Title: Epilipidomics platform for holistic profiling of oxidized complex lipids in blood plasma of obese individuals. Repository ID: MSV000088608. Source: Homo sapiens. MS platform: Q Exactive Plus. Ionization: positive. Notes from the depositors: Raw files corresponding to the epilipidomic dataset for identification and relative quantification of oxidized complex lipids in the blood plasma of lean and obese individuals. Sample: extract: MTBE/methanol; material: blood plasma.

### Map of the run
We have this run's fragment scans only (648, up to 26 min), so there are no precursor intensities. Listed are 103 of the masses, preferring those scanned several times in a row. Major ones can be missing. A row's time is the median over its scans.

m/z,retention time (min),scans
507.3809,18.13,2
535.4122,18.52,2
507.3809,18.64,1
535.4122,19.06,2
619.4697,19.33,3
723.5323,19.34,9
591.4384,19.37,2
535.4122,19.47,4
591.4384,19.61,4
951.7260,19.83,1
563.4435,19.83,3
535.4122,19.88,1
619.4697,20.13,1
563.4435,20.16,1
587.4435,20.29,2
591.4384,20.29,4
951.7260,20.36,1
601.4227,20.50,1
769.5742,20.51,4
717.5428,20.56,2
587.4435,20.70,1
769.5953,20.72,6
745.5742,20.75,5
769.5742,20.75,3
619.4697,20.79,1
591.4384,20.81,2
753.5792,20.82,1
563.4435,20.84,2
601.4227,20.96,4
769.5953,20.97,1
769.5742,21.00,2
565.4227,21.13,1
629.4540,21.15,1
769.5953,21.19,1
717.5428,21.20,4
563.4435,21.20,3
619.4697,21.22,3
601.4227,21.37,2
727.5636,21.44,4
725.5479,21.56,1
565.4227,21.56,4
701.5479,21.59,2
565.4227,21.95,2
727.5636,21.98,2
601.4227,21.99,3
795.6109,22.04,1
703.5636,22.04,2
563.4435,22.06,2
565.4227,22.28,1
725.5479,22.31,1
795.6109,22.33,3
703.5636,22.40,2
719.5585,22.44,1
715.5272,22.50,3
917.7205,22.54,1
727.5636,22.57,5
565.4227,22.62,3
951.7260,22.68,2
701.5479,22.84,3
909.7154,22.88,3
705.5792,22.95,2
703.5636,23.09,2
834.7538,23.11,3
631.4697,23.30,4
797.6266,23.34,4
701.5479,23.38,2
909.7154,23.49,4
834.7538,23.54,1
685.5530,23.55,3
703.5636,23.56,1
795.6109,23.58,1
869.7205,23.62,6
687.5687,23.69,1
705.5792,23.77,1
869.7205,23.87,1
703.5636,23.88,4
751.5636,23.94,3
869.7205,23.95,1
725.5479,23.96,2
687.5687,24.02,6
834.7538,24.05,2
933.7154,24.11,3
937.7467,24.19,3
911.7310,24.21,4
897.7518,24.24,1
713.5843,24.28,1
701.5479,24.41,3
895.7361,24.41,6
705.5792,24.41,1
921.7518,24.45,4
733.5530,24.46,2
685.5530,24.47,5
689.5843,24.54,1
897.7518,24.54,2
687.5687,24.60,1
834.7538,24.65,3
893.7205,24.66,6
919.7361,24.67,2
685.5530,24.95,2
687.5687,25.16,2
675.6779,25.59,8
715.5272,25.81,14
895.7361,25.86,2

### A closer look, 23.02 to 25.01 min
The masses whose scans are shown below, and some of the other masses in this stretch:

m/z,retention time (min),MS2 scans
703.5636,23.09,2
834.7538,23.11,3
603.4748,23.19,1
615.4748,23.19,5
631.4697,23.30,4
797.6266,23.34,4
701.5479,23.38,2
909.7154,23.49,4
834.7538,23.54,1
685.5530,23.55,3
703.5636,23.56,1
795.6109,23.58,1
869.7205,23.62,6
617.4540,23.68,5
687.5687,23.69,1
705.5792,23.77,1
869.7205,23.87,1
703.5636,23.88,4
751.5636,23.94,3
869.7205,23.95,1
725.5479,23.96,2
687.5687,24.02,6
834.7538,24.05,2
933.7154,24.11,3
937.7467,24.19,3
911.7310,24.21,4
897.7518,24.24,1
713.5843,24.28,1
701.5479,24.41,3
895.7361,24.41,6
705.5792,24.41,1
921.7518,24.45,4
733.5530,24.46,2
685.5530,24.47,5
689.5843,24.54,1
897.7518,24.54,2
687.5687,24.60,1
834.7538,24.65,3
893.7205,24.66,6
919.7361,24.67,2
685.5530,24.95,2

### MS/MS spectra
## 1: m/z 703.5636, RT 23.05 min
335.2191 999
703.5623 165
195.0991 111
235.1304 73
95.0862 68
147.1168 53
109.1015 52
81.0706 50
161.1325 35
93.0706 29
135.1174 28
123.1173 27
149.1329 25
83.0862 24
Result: Tentative composition C45H76NaO4+.

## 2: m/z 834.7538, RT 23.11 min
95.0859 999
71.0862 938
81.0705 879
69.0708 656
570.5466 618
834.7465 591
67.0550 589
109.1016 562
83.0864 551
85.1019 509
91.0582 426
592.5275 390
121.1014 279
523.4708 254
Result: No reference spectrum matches. No formula scored well. Small ions: 121.1014 C9H13+, 109.1016 C8H13+, 95.0859 C7H11+, 85.1019 C6H13+, 81.0705 C6H9+, 71.0862 C5H11+.

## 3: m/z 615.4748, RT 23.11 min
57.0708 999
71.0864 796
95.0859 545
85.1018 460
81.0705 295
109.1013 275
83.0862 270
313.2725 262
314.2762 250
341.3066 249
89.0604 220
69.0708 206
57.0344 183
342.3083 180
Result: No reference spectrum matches. No formula scored well. Small ions: 109.1013 C8H13+, 95.0859 C7H11+, 89.0604 C4H9O2+, 85.1018 C6H13+, 83.0862 C6H11+, 81.0705 C6H9+. Often a marker: 89.0604 (polyethylene glycol unit); isomers are possible.

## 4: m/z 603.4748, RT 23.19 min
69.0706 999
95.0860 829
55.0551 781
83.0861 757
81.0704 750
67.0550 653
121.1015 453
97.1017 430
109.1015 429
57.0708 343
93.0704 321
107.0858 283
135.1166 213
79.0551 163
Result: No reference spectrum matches. No formula scored well. Small ions: 121.1015 C9H13+, 109.1015 C8H13+, 107.0858 C8H11+, 97.1017 C7H13+, 95.0860 C7H11+, 93.0704 C7H9+, 83.0861 C6H11+, 81.0704 C6H9+, 69.0706 C5H9+.

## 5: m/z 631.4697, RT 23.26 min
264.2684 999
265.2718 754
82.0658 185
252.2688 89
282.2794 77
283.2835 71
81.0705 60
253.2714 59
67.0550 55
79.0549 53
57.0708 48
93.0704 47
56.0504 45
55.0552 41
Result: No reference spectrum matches. No formula scored well. Small ions: 82.0658 C5H8N+, 81.0705 C6H9+, 79.0549 C6H7+.

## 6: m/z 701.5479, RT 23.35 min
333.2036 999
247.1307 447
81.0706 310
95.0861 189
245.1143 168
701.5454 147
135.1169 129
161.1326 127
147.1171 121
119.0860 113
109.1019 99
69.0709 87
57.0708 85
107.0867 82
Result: Tentative composition C45H74NaO4+.
Peak formulas, by exact mass: 57.0708 C4H9+ | 69.0709 C5H9+ | 81.0706 C6H9+ | 95.0861 C7H11+ | 107.0867 C8H11+ | 109.1019 C8H13+ | 119.0860 C9H11+ | 135.1169 C10H15+ | 147.1171 C11H15+ | 161.1326 C12H17+ | 247.1307 C13H20NaO3+ | 701.5454 C45H74NaO4+ (precursor)

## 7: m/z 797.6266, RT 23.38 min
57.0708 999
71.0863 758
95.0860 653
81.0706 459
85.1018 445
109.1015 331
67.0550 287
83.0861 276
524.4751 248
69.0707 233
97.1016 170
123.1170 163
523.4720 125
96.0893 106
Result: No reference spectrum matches. No formula scored well. Small ions: 123.1170 C9H15+, 109.1015 C8H13+, 97.1016 C7H13+, 95.0860 C7H11+, 85.1018 C6H13+, 83.0861 C6H11+, 81.0706 C6H9+.

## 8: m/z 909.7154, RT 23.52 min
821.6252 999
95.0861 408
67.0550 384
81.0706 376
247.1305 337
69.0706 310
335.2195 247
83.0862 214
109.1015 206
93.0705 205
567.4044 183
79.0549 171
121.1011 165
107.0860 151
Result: Tentative composition C55H98NaO8+.
Peak formulas, by exact mass: 67.0550 C5H7+ | 69.0706 C5H9+ | 79.0549 C6H7+ | 81.0706 C6H9+ | 83.0862 C6H11+ | 93.0705 C7H9+ | 95.0861 C7H11+ | 107.0860 C8H11+ | 109.1015 C8H13+ | 121.1011 C9H13+ | 567.4044 C34H56NaO5+

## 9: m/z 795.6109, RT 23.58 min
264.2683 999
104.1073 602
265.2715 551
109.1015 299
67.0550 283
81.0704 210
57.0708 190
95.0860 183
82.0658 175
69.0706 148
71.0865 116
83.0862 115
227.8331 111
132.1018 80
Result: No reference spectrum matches. No formula scored well. Small ions: 109.1015 C8H13+, 104.1073 C5H14NO+, 95.0860 C7H11+, 83.0862 C6H11+, 82.0658 C5H8N+, 81.0704 C6H9+, 69.0706 C5H9+. Often a marker: 104.1073 (choline); isomers are possible.

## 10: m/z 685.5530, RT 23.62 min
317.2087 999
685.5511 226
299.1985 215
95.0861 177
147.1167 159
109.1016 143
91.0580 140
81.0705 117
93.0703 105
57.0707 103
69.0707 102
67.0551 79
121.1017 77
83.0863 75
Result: Tentative composition C45H74NaO3+.

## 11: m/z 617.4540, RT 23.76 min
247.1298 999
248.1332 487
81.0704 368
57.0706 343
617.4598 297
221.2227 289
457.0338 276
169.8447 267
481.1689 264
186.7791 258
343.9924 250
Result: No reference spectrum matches. No formula scored well. Small ions: 81.0704 C6H9+, 57.0706 C4H9+.

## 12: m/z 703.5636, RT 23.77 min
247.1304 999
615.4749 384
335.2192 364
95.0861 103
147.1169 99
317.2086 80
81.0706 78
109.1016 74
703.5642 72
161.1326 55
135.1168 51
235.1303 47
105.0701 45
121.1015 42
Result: Tentative composition C45H76NaO4+.

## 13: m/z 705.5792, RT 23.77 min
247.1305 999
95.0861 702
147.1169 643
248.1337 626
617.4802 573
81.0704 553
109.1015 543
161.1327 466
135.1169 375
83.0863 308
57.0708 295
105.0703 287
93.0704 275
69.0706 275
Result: Tentative composition C45H78NaO4+. Another ion of the same compound would help confirm this.
Peak formulas, by exact mass: 57.0708 C4H9+ | 69.0706 C5H9+ | 81.0704 C6H9+ | 83.0863 C6H11+ | 93.0704 C7H9+ | 95.0861 C7H11+ | 105.0703 C8H9+ | 109.1015 C8H13+ | 135.1169 C10H15+ | 147.1169 C11H15+ | 161.1327 C12H17+

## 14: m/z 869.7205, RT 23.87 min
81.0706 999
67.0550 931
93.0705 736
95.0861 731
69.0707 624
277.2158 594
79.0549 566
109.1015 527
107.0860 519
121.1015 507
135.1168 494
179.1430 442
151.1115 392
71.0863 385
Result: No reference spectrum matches. No formula scored well. Small ions: 121.1015 C9H13+, 109.1015 C8H13+, 107.0860 C8H11+, 95.0861 C7H11+, 93.0705 C7H9+, 81.0706 C6H9+, 79.0549 C6H7+.

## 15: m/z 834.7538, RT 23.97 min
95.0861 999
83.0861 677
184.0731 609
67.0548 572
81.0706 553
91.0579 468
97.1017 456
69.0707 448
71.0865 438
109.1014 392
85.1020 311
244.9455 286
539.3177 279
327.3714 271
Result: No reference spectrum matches. No formula scored well. Small ions: 109.1014 C8H13+, 97.1017 C7H13+, 95.0861 C7H11+, 85.1020 C6H13+, 83.0861 C6H11+, 81.0706 C6H9+, 67.0548 C5H7+.

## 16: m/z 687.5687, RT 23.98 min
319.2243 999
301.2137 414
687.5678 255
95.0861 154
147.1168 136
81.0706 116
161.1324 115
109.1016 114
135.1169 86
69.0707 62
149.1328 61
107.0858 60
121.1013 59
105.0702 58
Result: Tentative composition C45H76NaO3+.

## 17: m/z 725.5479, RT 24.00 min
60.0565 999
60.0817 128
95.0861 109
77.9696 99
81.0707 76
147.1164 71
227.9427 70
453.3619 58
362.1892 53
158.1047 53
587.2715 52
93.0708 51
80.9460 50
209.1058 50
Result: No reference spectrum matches. No formula scored well. Small ions: 95.0861 C7H11+, 81.0707 C6H9+.

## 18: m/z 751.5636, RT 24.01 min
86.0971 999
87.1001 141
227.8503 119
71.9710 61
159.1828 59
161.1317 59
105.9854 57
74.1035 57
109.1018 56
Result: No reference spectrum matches. No formula scored well. Small ions: 109.1018 C8H13+, 86.0971 C5H12N+. Often a marker: 86.0971 (leucine or isoleucine immonium); isomers are possible.

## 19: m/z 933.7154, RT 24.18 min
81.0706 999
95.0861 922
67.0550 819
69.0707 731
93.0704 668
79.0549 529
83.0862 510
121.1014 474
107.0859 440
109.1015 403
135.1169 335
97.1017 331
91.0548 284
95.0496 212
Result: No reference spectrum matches. No formula scored well. Small ions: 121.1014 C9H13+, 109.1015 C8H13+, 107.0859 C8H11+, 97.1017 C7H13+, 95.0861 C7H11+, 95.0496 C6H7O+, 93.0704 C7H9+, 91.0548 C7H7+, 83.0862 C6H11+, 81.0706 C6H9+, 79.0549 C6H7+. Often a marker: 91.0548 (benzyl or tropylium); isomers are possible.

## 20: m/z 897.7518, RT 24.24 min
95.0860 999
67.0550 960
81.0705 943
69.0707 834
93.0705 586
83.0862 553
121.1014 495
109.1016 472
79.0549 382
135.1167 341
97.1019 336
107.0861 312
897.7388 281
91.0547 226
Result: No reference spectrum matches. No formula scored well. Small ions: 121.1014 C9H13+, 109.1016 C8H13+, 107.0861 C8H11+, 97.1019 C7H13+, 95.0860 C7H11+, 93.0705 C7H9+, 91.0547 C7H7+, 83.0862 C6H11+, 81.0705 C6H9+, 79.0549 C6H7+. Often a marker: 91.0547 (benzyl or tropylium); isomers are possible.

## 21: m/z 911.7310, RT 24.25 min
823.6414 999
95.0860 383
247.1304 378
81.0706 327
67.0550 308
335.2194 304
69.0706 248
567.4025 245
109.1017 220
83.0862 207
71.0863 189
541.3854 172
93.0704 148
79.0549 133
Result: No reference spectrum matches. No formula scored well. Small ions: 109.1017 C8H13+, 95.0860 C7H11+, 93.0704 C7H9+, 83.0862 C6H11+, 81.0706 C6H9+, 79.0549 C6H7+, 71.0863 C5H11+, 69.0706 C5H9+.

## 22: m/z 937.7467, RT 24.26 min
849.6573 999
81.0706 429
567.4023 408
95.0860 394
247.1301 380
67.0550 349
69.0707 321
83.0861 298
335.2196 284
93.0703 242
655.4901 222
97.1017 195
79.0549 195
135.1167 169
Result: Tentative composition C57H102NaO8+.
Peak formulas, by exact mass: 67.0550 C5H7+ | 69.0707 C5H9+ | 79.0549 C6H7+ | 81.0706 C6H9+ | 83.0861 C6H11+ | 93.0703 C7H9+ | 95.0860 C7H11+ | 97.1017 C7H13+ | 135.1167 C10H15+

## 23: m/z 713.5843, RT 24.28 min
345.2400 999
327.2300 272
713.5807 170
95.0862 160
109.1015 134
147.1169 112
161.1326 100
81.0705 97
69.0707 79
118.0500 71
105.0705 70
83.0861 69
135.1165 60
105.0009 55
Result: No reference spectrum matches. No formula scored well. Small ions: 118.0500 C4H8NO3+, 109.1015 C8H13+, 105.0705 C8H9+, 95.0862 C7H11+, 83.0861 C6H11+, 81.0705 C6H9+.

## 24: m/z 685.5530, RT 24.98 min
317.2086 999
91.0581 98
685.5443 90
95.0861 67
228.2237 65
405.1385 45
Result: Tentative composition C45H74NaO3+.

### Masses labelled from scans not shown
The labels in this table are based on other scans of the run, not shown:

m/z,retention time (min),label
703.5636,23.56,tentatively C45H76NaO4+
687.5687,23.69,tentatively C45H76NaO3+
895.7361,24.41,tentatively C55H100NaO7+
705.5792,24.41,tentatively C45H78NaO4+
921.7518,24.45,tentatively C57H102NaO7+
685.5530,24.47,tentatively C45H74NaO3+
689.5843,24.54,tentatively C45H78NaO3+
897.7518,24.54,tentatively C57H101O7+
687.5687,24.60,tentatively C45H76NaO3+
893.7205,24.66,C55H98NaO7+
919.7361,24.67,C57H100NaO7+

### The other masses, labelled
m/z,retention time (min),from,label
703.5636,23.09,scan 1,tentatively C45H76NaO4+
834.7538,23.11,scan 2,unknown
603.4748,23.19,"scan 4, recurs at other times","unknown (perhaps background, or a peak's tail)"
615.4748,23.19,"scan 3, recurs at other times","unknown (perhaps background, or a peak's tail)"
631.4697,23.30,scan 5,unknown
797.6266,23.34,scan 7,unknown
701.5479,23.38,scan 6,tentatively C45H74NaO4+
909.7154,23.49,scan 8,tentatively C55H98NaO8+
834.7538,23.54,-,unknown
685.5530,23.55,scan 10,tentatively C45H74NaO3+
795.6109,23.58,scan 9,unknown
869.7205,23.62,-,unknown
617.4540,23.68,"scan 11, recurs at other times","unknown (perhaps background, or a peak's tail)"
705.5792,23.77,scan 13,tentatively C45H78NaO4+
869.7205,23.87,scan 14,unknown
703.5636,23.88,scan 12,tentatively C45H76NaO4+
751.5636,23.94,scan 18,unknown
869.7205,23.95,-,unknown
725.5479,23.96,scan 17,unknown
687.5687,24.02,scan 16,tentatively C45H76NaO3+
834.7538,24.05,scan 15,unknown
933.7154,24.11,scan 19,unknown
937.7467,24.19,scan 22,tentatively C57H102NaO8+
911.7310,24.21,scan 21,unknown
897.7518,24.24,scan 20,unknown
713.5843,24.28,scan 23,unknown
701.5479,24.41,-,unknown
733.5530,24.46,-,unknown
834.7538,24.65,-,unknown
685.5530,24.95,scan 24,tentatively C45H74NaO3+